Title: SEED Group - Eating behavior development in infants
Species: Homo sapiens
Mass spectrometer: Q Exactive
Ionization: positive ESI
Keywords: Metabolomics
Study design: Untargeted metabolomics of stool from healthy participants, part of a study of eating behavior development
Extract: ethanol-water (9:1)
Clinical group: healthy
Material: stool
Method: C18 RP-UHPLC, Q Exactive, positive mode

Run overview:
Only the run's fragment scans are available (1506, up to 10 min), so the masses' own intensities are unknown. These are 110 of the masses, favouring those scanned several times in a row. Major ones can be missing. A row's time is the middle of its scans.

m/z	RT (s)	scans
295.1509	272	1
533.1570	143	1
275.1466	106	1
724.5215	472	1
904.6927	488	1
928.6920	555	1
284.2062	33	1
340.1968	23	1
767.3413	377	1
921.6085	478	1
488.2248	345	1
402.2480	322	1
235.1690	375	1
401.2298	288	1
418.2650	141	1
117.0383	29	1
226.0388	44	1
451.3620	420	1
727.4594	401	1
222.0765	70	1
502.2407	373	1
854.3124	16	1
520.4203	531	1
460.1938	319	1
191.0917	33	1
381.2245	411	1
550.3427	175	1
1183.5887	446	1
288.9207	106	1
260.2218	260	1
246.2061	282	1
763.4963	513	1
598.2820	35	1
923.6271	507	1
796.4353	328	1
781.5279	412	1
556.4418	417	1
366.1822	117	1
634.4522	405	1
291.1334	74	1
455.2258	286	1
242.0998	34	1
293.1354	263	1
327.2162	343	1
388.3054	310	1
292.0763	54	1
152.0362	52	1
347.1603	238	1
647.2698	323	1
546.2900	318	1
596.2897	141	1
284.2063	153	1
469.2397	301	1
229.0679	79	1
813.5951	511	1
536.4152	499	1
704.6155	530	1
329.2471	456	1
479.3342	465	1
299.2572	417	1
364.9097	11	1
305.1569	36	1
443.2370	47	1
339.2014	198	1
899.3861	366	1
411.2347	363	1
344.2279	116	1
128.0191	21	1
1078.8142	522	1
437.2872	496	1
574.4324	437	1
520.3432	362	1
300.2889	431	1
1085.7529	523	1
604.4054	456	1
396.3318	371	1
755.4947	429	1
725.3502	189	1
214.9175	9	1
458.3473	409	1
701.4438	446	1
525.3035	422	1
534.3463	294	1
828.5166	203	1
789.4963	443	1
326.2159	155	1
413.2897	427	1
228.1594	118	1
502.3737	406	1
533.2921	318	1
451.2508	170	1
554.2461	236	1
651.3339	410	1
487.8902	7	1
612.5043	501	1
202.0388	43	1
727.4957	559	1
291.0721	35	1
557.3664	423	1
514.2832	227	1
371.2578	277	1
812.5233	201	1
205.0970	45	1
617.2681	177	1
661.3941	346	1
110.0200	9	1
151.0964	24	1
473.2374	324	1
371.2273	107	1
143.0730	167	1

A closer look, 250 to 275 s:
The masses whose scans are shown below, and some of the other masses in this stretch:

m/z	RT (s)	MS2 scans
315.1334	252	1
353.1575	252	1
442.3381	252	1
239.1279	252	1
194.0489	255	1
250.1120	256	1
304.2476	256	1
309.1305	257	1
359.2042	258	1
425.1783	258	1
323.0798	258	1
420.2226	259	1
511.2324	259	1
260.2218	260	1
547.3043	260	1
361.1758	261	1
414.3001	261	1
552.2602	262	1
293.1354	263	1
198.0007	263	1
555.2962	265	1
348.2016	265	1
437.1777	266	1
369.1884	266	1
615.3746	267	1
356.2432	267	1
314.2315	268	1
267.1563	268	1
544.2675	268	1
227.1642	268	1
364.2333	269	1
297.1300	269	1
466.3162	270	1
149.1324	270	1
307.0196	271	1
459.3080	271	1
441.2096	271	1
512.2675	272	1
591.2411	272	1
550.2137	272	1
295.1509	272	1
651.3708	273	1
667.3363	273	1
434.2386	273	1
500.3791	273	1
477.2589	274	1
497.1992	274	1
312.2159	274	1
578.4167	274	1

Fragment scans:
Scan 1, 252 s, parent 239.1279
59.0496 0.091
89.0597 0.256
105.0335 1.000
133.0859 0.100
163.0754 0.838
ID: Likely formula C13H18O4 ([M+H]+, ion C13H19O4+).
Fragment ions:
- 59.0496 C3H7O+ loss of C10H12O3
- 89.0597 C4H9O2+ loss of C9H10O2
- 105.0335 C7H5O+ loss of C6H14O3
- 163.0754 C10H11O2+ loss of C3H8O2
Structure candidates for C13H18O4 [M+H]+, most likely first:
- 0.14 2-[2-(2-methoxyethoxy)ethoxy]-1-phenylethanone, COCCOCCOCC(=O)c1ccccc1
- 0.09 1-(2-hydroxypropoxy)propan-2-yl benzoate, CC(O)COCC(C)OC(=O)c1ccccc1
- 0.77 other

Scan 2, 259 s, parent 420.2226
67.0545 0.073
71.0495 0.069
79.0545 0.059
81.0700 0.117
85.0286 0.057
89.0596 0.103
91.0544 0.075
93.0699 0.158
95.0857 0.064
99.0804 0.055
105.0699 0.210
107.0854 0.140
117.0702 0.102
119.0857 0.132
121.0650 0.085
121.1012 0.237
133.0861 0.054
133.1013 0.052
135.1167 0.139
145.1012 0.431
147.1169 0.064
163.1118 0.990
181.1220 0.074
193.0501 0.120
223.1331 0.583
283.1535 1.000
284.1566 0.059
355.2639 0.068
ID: Likely formula C19H30O9 ([M+NH4]+, ion C19H34NO9+).
Fragment ions:
- 67.0545 C5H7+
- 71.0495 C4H7O+
- 79.0545 C6H7+
- 81.0700 C6H9+
- 85.0286 C4H5O2+
- 89.0596 C4H9O2+
- 91.0544 C7H7+
- 93.0699 C7H9+
- 95.0857 C7H11+
- 99.0804 C6H11O+
- 105.0699 C8H9+
- 107.0854 C8H11+
- 117.0702 C9H9+
- 119.0857 C9H11+
- 121.0650 C8H9O+
- 135.1167 C10H15+
- 145.1012 C11H13+
- 147.1169 C11H15+
- 163.1118 C11H15O+
- 181.1220 C11H17O2+
- 193.0501 C10H9O4+
- 223.1331 C13H19O3+ loss of C6H15NO6
- 283.1535 C15H23O5+ loss of C4H11NO4
Structure candidates for C19H30O9 [M+NH4]+, most likely first:
- 0.07 CC(=O)OCC(OC(C)=O)C(OC(C)=O)C1OC(C)(C)CC(OC(C)=O)C1C
- 0.03 CCC(OC(C)=O)C(C)C1OC(OC(C)=O)(C(=O)OC)CC(OC(C)=O)C1C
- 0.90 other

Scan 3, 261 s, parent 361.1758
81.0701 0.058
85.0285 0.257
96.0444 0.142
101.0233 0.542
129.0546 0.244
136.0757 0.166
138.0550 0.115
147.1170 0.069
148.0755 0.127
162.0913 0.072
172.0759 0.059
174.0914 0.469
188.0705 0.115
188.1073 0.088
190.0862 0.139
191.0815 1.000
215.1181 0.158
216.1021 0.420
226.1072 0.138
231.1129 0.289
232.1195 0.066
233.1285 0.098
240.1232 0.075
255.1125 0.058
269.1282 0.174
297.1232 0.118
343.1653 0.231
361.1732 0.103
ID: Likely formula C19H24N2O5 ([M+H]+, ion C19H25N2O5+).
Fragment ions:
- 81.0701 C6H9+
- 85.0285 C4H5O2+
- 96.0444 C5H6NO+
- 101.0233 C4H5O3+
- 129.0546 C6H9O3+
- 136.0757 C8H10NO+
- 138.0550 C7H8NO2+
- 147.1170 C11H15+
- 148.0755 C9H10NO+
- 162.0913 C10H12NO+ loss of C9H13NO4
- 172.0759 C11H10NO+ loss of C8H15NO4
- 174.0914 C11H12NO+ loss of C8H13NO4
- 188.0705 C11H10NO2+ loss of C8H15NO3
- 188.1073 C12H14NO+ loss of C7H11NO4
- 190.0862 C11H12NO2+ loss of C8H13NO3
- 191.0815 C10H11N2O2+ loss of C9H14O3
- 215.1181 C13H15N2O+ loss of C6H10O4
- 216.1021 C13H14NO2+ loss of C6H11NO3
- 226.1072 C11H16NO4+ loss of C8H9NO
- 231.1129 C13H15N2O2+ loss of C6H10O3
- 233.1285 C13H17N2O2+ loss of C6H8O3
- 240.1232 C12H18NO4+ loss of C7H7NO
- 255.1125 C15H15N2O2+ loss of C4H10O3
- 269.1282 C16H17N2O2+ loss of C3H8O3
- 297.1232 C17H17N2O3+
- 343.1653 C19H23N2O4+ loss of H2O
- 361.1732 C19H25N2O5+ (precursor)

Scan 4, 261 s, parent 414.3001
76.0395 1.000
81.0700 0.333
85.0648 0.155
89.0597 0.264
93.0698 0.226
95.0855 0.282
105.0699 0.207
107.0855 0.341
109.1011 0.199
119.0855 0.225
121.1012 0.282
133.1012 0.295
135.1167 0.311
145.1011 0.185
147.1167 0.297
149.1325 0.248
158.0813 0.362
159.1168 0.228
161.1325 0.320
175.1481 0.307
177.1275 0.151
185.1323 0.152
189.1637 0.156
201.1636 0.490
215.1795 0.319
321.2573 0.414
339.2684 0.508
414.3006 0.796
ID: Ion formula C26H40NO3+; adduct and structure open. Class: Steroids and steroid derivatives.
Fragment ions:
- 76.0395 C2H6NO2+
- 81.0700 C6H9+
- 85.0648 C5H9O+
- 93.0698 C7H9+
- 95.0855 C7H11+
- 105.0699 C8H9+
- 107.0855 C8H11+
- 109.1011 C8H13+
- 119.0855 C9H11+
- 135.1167 C10H15+
- 145.1011 C11H13+
- 147.1167 C11H15+
- 149.1325 C11H17+
- 158.0813 C7H12NO3+
- 159.1168 C12H15+
- 161.1325 C12H17+
- 175.1481 C13H19+
- 177.1275 C12H17O+
- 185.1323 C14H17+
- 189.1637 C14H21+
- 201.1636 C15H21+
- 215.1795 C16H23+ loss of C10H17NO3
- 321.2573 C24H33+ loss of C2H7NO3
- 339.2684 C24H35O+ loss of C2H5NO2
- 414.3006 C26H40NO3+ (precursor)

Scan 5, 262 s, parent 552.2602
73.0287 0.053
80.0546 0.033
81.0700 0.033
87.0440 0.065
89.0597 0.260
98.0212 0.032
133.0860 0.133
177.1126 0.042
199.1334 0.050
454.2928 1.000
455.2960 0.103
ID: Likely formula C26H43NO8S ([M+Na]+, ion C26H43NNaO8S+).
Fragment ions:
- 73.0287 C3H5O2+
- 87.0440 C4H7O2+
- 89.0597 C4H9O2+
- 177.1126 C8H17O4+
- 199.1334 C11H19O3+
- 454.2928 C26H41NNaO4+ loss of H2O4S

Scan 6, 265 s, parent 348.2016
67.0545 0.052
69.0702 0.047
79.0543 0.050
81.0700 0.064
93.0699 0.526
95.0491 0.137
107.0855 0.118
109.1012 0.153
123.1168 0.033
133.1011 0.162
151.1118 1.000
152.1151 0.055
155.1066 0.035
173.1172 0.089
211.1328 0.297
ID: Likely formula C16H26O7 ([M+NH4]+, ion C16H30NO7+).
Fragment ions:
- 67.0545 C5H7+
- 69.0702 C5H9+
- 79.0543 C6H7+
- 81.0700 C6H9+
- 93.0699 C7H9+
- 95.0491 C6H7O+
- 107.0855 C8H11+
- 109.1012 C8H13+
- 151.1118 C10H15O+ loss of C6H15NO6
- 173.1172 C9H17O3+ loss of C7H13NO4
- 211.1328 C12H19O3+ loss of C4H11NO4

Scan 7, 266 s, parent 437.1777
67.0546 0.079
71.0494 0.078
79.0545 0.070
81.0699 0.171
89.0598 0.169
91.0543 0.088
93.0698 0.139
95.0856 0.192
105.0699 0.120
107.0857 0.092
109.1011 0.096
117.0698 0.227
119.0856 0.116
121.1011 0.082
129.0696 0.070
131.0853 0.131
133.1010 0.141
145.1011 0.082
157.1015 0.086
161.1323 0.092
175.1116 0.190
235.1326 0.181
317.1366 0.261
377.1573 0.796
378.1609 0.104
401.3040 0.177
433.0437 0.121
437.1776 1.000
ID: Likely formula C20H30O9 ([M+Na]+, ion C20H30NaO9+).
Fragment ions:
- 67.0546 C5H7+
- 71.0494 C4H7O+
- 79.0545 C6H7+
- 81.0699 C6H9+
- 89.0598 C4H9O2+
- 91.0543 C7H7+
- 93.0698 C7H9+
- 95.0856 C7H11+
- 105.0699 C8H9+
- 107.0857 C8H11+
- 109.1011 C8H13+
- 117.0698 C9H9+
- 119.0856 C9H11+
- 129.0696 C10H9+
- 131.0853 C10H11+
- 145.1011 C11H13+
- 157.1015 C12H13+
- 161.1323 C12H17+
- 175.1116 C12H15O+
- 235.1326 C14H19O3+
- 317.1366 C16H22NaO5+ loss of C4H8O4
- 377.1573 C18H26NaO7+ loss of C2H4O2
- 437.1776 C20H30NaO9+ (precursor)

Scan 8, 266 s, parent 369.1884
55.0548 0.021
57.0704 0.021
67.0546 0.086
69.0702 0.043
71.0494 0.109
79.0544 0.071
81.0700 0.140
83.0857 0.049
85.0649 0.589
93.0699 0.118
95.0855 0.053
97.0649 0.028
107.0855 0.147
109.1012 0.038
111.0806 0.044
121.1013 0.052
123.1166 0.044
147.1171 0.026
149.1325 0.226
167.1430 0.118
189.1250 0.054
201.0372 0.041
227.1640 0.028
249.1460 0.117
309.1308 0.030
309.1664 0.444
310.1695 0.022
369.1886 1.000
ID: Likely formula C17H30O7 ([M+Na]+, ion C17H30NaO7+).
Fragment ions:
- 67.0546 C5H7+
- 69.0702 C5H9+
- 71.0494 C4H7O+
- 79.0544 C6H7+
- 81.0700 C6H9+
- 83.0857 C6H11+
- 85.0649 C5H9O+
- 93.0699 C7H9+
- 95.0855 C7H11+
- 97.0649 C6H9O+
- 107.0855 C8H11+
- 109.1012 C8H13+
- 111.0806 C7H11O+
- 123.1166 C9H15+
- 147.1171 C11H15+
- 149.1325 C11H17+
- 167.1430 C11H19O+
- 189.1250 C11H18NaO+ loss of C6H12O6
- 201.0372 C6H10NaO6+ loss of C11H20O
- 227.1640 C13H23O3+ loss of C4H7NaO4
- 249.1460 C13H22NaO3+ loss of C4H8O4
- 309.1308 C14H22NaO6+ loss of C3H8O
- 309.1664 C15H26NaO5+ loss of C2H4O2
- 369.1886 C17H30NaO7+ (precursor)

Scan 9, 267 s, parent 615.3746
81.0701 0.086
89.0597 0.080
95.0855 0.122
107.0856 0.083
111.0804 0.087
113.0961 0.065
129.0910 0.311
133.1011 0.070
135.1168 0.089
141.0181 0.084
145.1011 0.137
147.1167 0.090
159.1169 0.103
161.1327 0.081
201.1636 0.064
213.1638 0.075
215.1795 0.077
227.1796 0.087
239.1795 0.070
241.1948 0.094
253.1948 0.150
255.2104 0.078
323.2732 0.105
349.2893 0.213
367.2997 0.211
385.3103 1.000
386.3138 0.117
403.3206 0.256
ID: Likely formula C32H54O11 ([M+H]+, ion C32H55O11+). Class: Steroids and steroid derivatives.
Fragment ions:
- 81.0701 C6H9+
- 89.0597 C4H9O2+
- 95.0855 C7H11+
- 107.0856 C8H11+
- 111.0804 C7H11O+
- 113.0961 C7H13O+
- 129.0910 C7H13O2+
- 135.1168 C10H15+
- 141.0181 C6H5O4+
- 145.1011 C11H13+
- 147.1167 C11H15+
- 159.1169 C12H15+
- 161.1327 C12H17+
- 201.1636 C15H21+
- 213.1638 C16H21+
- 215.1795 C16H23+
- 227.1796 C17H23+
- 239.1795 C18H23+
- 241.1948 C18H25+
- 253.1948 C19H25+
- 255.2104 C19H27+
- 323.2732 C24H35+
- 385.3103 C26H41O2+
- 403.3206 C26H43O3+

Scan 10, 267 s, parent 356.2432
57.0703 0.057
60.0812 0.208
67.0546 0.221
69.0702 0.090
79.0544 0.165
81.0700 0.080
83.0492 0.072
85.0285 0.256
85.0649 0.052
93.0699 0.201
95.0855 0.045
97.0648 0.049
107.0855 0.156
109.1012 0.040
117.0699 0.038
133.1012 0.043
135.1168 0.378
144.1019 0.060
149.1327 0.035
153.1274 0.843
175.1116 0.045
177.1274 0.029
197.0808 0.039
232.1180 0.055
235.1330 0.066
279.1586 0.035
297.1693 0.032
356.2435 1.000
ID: Likely formula C19H33NO5 ([M+H]+, ion C19H34NO5+).
Fragment ions:
- 57.0703 C4H9+
- 60.0812 C3H10N+
- 67.0546 C5H7+
- 69.0702 C5H9+
- 79.0544 C6H7+
- 81.0700 C6H9+
- 83.0492 C5H7O+
- 85.0285 C4H5O2+
- 85.0649 C5H9O+
- 93.0699 C7H9+
- 95.0855 C7H11+
- 97.0648 C6H9O+
- 107.0855 C8H11+
- 109.1012 C8H13+
- 117.0699 C9H9+
- 135.1168 C10H15+
- 144.1019 C7H14NO2+
- 149.1327 C11H17+
- 153.1274 C10H17O+
- 175.1116 C12H15O+
- 197.0808 C10H13O4+ loss of C9H21NO
- 232.1180 C10H18NO5+ loss of C9H16
- 279.1586 C16H23O4+
- 356.2435 C19H34NO5+ (precursor)

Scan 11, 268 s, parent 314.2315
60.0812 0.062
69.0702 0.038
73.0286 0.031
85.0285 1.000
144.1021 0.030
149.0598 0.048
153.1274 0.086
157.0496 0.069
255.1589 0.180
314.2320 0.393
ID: CAR 10:1, C17H31NO4, [M+H]+; acylcarnitine by its class-specific fragments.
Fragment ions:
- 60.0812 C3H10N+
- 85.0285 C4H5O2+
- 149.0598 C9H9O2+
- 153.1274 C10H17O+ loss of C7H15NO3
- 157.0496 C7H9O4+ loss of C10H23N
- 255.1589 C14H23O4+ loss of C3H9N
- 314.2320 C17H32NO4+ (precursor)

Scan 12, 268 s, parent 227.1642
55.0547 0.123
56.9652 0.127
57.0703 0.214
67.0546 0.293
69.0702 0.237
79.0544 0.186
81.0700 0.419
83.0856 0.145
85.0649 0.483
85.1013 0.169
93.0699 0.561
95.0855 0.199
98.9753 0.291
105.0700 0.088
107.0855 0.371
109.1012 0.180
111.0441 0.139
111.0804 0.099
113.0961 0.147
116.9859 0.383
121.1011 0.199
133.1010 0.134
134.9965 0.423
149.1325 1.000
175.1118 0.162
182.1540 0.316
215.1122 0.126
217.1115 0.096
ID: Ion formula C13H23O3+; adduct and structure open.
Fragment ions:
- 55.0547 C4H7+ loss of C9H16O3
- 57.0703 C4H9+ loss of C9H14O3
- 67.0546 C5H7+ loss of C8H16O3
- 69.0702 C5H9+ loss of C8H14O3
- 79.0544 C6H7+ loss of C7H16O3
- 81.0700 C6H9+ loss of C7H14O3
- 83.0856 C6H11+ loss of C7H12O3
- 85.0649 C5H9O+ loss of C8H14O2
- 85.1013 C6H13+ loss of C7H10O3
- 93.0699 C7H9+ loss of C6H14O3
- 95.0855 C7H11+ loss of C6H12O3
- 105.0700 C8H9+
- 107.0855 C8H11+ loss of C5H12O3
- 109.1012 C8H13+ loss of C5H10O3
- 111.0441 C6H7O2+ loss of C7H16O
- 111.0804 C7H11O+ loss of C6H12O2
- 113.0961 C7H13O+ loss of C6H10O2
- 149.1325 C11H17+ loss of C2H6O3
- 175.1118 C12H15O+

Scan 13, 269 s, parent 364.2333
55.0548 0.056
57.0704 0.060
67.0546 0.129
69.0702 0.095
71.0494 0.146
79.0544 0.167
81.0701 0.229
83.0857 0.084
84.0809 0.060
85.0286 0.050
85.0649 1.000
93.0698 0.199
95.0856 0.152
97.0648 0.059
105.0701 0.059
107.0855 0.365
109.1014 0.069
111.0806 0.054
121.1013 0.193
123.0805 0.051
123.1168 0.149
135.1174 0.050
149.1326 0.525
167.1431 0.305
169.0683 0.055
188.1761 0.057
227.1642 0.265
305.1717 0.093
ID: Comes out with scan 8, and together they fit one molecule, C17H30O7, as [M+Na]+ there and [M+NH4]+ here. The ion is then C17H34NO7+.
Fragment ions:
- 55.0548 C4H7+
- 57.0704 C4H9+
- 67.0546 C5H7+
- 69.0702 C5H9+
- 71.0494 C4H7O+
- 79.0544 C6H7+
- 81.0701 C6H9+
- 83.0857 C6H11+
- 85.0286 C4H5O2+
- 85.0649 C5H9O+
- 93.0698 C7H9+
- 95.0856 C7H11+
- 97.0648 C6H9O+
- 105.0701 C8H9+
- 107.0855 C8H11+
- 109.1014 C8H13+
- 111.0806 C7H11O+
- 123.0805 C8H11O+
- 123.1168 C9H15+
- 135.1174 C10H15+
- 149.1326 C11H17+
- 167.1431 C11H19O+ loss of C6H15NO6
- 227.1642 C13H23O3+ loss of C4H11NO4

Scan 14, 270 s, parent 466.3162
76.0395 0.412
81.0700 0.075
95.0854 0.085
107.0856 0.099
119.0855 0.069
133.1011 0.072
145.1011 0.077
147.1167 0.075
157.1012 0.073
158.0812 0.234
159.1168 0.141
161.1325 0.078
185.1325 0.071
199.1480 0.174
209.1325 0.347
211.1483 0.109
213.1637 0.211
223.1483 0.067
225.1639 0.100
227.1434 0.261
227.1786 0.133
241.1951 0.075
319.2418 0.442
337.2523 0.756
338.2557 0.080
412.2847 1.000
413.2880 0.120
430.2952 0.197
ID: [M+H]+, C26H43NO6, CC(CCC(=O)NCC(=O)O)C1CCC2C3C(O)CC4CC(O)CCC4(C)C3CC(O)C12C, glycocholic acid [level 2].
Fragment ions:
- 76.0395 C2H6NO2+
- 81.0700 C6H9+
- 95.0854 C7H11+
- 107.0856 C8H11+
- 119.0855 C9H11+
- 145.1011 C11H13+
- 147.1167 C11H15+
- 157.1012 C12H13+
- 158.0812 C7H12NO3+ from *C(C)CCC(=O)NCC(=O)O
- 159.1168 C12H15+
- 161.1325 C12H17+
- 185.1325 C14H17+
- 199.1480 C15H19+
- 209.1325 C16H17+
- 211.1483 C16H19+
- 213.1637 C16H21+
- 223.1483 C17H19+
- 225.1639 C17H21+
- 227.1434 C16H19O+
- 227.1786 C17H23+
- 241.1951 C18H25+
- 319.2418 C24H31+
- 337.2523 C24H33O+
- 412.2847 C26H38NO3+ loss of 3 H2O
- 430.2952 C26H40NO4+ loss of 2 H2O

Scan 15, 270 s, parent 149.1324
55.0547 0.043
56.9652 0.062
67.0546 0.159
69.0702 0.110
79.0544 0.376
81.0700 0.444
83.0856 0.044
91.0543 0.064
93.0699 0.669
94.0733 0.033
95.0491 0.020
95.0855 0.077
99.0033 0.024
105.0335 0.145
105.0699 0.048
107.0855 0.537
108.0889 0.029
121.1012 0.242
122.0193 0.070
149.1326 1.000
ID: Ion formula C11H17+; adduct and structure open.
Fragment ions:
- 55.0547 C4H7+ loss of C7H10
- 67.0546 C5H7+ loss of C6H10
- 69.0702 C5H9+ loss of C6H8
- 79.0544 C6H7+ loss of C5H10
- 81.0700 C6H9+ loss of C5H8
- 83.0856 C6H11+ loss of C5H6
- 91.0543 C7H7+ loss of C4H10
- 93.0699 C7H9+ loss of C4H8
- 95.0855 C7H11+ loss of C4H6
- 105.0699 C8H9+ loss of C3H8
- 107.0855 C8H11+ loss of C3H6
- 149.1326 C11H17+ (precursor)

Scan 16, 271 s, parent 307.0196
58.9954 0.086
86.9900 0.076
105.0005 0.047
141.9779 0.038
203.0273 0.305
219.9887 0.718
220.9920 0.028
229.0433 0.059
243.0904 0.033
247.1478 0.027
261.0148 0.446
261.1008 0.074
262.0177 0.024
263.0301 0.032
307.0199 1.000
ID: [M+H]+ of C13H10N2O3S2; best candidate, uncertain: O=C(O)C1CSC(c2csc(-c3ccccc3O)n2)=N1. Class: Carboxylic acids and derivatives.
Fragment ions:
- 58.9954 C2H3S+
- 86.9900 C3H3OS+
- 105.0005 C3H5O2S+
- 141.9779 C5H4NS2+ loss of C8H7NO3
- 203.0273 C10H7N2OS+ loss of C3H4O2S
- 219.9887 C10H6NOS2+ loss of C3H5NO2
- 229.0433 C12H9N2OS+ loss of CH2O2S
- 261.0148 C12H9N2OS2+ loss of CH2O2
- 263.0301 C12H11N2OS2+ loss of CO2
- 307.0199 C13H11N2O3S2+ (precursor)
Structure candidates for C13H10N2O3S2 [M+H]+, most likely first:
- 0.53 O=C(O)C1CSC(c2csc(-c3ccccc3O)n2)=N1
- 0.06 C=COc1ccc2nc(C3=NC(C(=O)O)CS3)sc2c1
- 0.03 O=C(O)C1CSC(C=Cc2nc3ccc(O)cc3s2)=N1
- 0.38 other

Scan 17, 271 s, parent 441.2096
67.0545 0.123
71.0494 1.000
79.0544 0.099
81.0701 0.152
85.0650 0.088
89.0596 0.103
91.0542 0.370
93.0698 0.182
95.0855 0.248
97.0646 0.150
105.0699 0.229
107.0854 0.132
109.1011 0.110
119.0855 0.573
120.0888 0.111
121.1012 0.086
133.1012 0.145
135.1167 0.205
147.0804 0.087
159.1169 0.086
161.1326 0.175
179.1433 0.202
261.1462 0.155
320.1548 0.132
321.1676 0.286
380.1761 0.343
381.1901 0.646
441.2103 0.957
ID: Likely formula C20H34O9 ([M+Na]+, ion C20H34NaO9+).
Fragment ions:
- 67.0545 C5H7+
- 71.0494 C4H7O+
- 79.0544 C6H7+
- 81.0701 C6H9+
- 85.0650 C5H9O+
- 89.0596 C4H9O2+
- 91.0542 C7H7+
- 93.0698 C7H9+
- 95.0855 C7H11+
- 97.0646 C6H9O+
- 105.0699 C8H9+
- 107.0854 C8H11+
- 109.1011 C8H13+
- 119.0855 C9H11+
- 135.1167 C10H15+
- 147.0804 C10H11O+
- 159.1169 C12H15+
- 161.1326 C12H17+
- 179.1433 C12H19O+
- 261.1462 C14H22NaO3+ loss of C6H12O6
- 321.1676 C16H26NaO5+ loss of C4H8O4
- 381.1901 C20H29O7+
- 441.2103 C20H34NaO9+ (precursor)

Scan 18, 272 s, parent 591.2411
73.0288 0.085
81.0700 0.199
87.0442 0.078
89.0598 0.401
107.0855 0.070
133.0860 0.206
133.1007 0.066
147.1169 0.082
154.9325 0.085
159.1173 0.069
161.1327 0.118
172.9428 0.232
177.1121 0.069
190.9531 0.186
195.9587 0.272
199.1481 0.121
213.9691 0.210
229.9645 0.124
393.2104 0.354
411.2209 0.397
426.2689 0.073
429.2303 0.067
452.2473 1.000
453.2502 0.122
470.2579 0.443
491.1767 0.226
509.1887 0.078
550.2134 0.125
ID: Small ions: 161.1327 C12H17+, 159.1173 C12H15+, 147.1169 C11H15+, 107.0855 C8H11+, 89.0598 C4H9O2+, 87.0442 C4H7O2+, 81.0700 C6H9+, 73.0288 C3H5O2+. Formula: undetermined. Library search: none.

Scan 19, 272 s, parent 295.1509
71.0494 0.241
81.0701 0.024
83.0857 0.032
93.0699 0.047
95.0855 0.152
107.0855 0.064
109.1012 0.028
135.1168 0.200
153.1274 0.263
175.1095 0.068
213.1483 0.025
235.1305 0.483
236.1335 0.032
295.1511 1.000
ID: Ion formula C14H24NaO5+; adduct and structure open. Another ion of the same compound would help confirm this.
Fragment ions:
- 71.0494 C4H7O+
- 81.0701 C6H9+
- 83.0857 C6H11+
- 93.0699 C7H9+
- 95.0855 C7H11+
- 107.0855 C8H11+ loss of C6H13NaO5
- 109.1012 C8H13+ loss of C6H11NaO5
- 135.1168 C10H15+ loss of C4H9NaO5
- 153.1274 C10H17O+ loss of C4H7NaO4
- 175.1095 C10H16NaO+ loss of C4H8O4
- 213.1483 C12H21O3+ loss of C2H3NaO2
- 235.1305 C12H20NaO3+ loss of C2H4O2
- 295.1511 C14H24NaO5+ (precursor)

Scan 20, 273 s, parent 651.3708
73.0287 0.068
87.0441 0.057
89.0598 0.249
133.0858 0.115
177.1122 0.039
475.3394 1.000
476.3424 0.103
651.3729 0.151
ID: Likely formula C33H56O11 ([M+Na]+, ion C33H56NaO11+). Class: Steroids and steroid derivatives.
Fragment ions:
- 73.0287 C3H5O2+
- 87.0441 C4H7O2+
- 89.0598 C4H9O2+
- 475.3394 C27H48NaO5+ loss of C6H8O6
- 651.3729 C33H56NaO11+ (precursor)

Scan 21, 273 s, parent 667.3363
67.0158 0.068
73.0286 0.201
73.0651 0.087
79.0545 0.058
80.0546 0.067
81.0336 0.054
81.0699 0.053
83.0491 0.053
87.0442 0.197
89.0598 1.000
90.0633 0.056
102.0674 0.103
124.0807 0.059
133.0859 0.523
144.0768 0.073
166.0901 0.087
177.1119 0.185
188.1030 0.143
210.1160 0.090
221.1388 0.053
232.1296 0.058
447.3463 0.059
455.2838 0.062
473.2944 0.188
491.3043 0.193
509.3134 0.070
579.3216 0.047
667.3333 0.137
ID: Mass differences fit C6H8O6 to 491.3043. Small ions: 144.0768 C5H10N3O2+, 89.0598 C4H9O2+, 87.0442 C4H7O2+, 83.0491 C5H7O+, 81.0699 C6H9+, 81.0336 C5H5O+, 79.0545 C6H7+, 73.0651 C4H9O+, 73.0286 C3H5O2+. Candidate ion formulas, none certain: C32H51N4O9S+, score 0.08. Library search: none.

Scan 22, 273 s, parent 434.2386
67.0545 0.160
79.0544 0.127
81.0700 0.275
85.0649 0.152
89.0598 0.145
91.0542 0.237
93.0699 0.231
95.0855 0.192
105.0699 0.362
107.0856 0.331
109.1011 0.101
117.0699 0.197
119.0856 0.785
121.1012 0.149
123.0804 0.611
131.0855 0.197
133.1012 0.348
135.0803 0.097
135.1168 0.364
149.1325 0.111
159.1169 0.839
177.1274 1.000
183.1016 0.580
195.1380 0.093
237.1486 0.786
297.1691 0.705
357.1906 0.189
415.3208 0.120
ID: Likely formula C20H32O9 ([M+NH4]+, ion C20H36NO9+). Class: Carboxylic acids and derivatives.
Fragment ions:
- 67.0545 C5H7+
- 79.0544 C6H7+
- 81.0700 C6H9+
- 85.0649 C5H9O+
- 89.0598 C4H9O2+
- 91.0542 C7H7+
- 93.0699 C7H9+
- 95.0855 C7H11+
- 105.0699 C8H9+
- 107.0856 C8H11+
- 109.1011 C8H13+
- 117.0699 C9H9+
- 119.0856 C9H11+
- 123.0804 C8H11O+
- 131.0855 C10H11+
- 135.0803 C9H11O+
- 135.1168 C10H15+
- 149.1325 C11H17+
- 159.1169 C12H15+
- 177.1274 C12H17O+
- 183.1016 C10H15O3+
- 195.1380 C12H19O2+
- 237.1486 C14H21O3+ loss of C6H15NO6
- 297.1691 C16H25O5+ loss of C4H11NO4
- 357.1906 C18H29O7+ loss of C2H7NO2

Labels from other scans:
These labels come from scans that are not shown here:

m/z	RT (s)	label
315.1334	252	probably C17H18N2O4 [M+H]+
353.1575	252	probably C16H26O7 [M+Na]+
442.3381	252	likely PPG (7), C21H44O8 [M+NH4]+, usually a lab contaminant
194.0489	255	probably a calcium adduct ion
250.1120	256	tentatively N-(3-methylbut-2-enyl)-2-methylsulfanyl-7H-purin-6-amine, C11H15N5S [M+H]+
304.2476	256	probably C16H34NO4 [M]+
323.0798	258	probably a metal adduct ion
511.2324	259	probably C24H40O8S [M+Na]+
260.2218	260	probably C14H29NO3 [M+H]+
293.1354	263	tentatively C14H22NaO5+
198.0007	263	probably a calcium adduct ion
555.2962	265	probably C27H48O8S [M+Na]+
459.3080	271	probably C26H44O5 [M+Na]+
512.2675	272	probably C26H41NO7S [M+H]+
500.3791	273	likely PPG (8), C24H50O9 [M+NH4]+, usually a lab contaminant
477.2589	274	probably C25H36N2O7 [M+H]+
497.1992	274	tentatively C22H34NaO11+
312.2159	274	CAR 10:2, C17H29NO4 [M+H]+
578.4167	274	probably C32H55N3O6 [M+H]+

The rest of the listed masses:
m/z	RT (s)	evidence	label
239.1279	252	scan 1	probably C13H18O4 [M+H]+
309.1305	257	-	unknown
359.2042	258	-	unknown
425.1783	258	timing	probably [M+Na]+ of the molecule that gives 420.2226 (C19H30O9)
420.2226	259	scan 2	probably C19H30O9 [M+NH4]+
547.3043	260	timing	probably [M+NH4]+ of the molecule that gives 552.2602 (C26H43NO8S)
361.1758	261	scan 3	probably C19H24N2O5 [M+H]+
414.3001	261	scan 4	C26H40NO3+
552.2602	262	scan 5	probably C26H43NO8S [M+Na]+
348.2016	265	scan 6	probably C16H26O7 [M+NH4]+
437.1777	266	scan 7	probably C20H30O9 [M+Na]+
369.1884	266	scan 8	probably C17H30O7 [M+Na]+
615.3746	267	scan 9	probably C32H54O11 [M+H]+
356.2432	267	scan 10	probably C19H33NO5 [M+H]+
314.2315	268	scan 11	CAR 10:1, C17H31NO4 [M+H]+
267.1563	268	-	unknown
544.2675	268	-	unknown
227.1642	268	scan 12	C13H23O3+
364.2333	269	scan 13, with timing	probably [M+NH4]+ of the molecule that gives 369.1884 (C17H30O7)
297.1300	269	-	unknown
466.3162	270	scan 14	putatively glycocholic acid, C26H43NO6 [M+H]+
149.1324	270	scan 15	C11H17+
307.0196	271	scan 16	tentatively O=C(O)C1CSC(c2csc(-c3ccccc3O)n2)=N1, C13H10N2O3S2 [M+H]+
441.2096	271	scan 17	probably C20H34O9 [M+Na]+
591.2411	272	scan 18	unknown
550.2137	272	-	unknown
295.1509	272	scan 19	probably C14H24NaO5+
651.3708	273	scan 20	probably C33H56O11 [M+Na]+
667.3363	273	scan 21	unknown
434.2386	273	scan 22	probably C20H32O9 [M+NH4]+

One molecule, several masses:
- At 259 s, 2 masses probably come from one molecule, C19H30O9: 420.2226 [M+NH4]+ and 425.1783 [M+Na]+.
- At 262 s, 2 masses probably come from one molecule, C26H43NO8S: 552.2602 [M+Na]+ and 547.3043 [M+NH4]+.
- At 266 s, 2 masses probably come from one molecule, C17H30O7: 369.1884 [M+Na]+ and 364.2333 [M+NH4]+.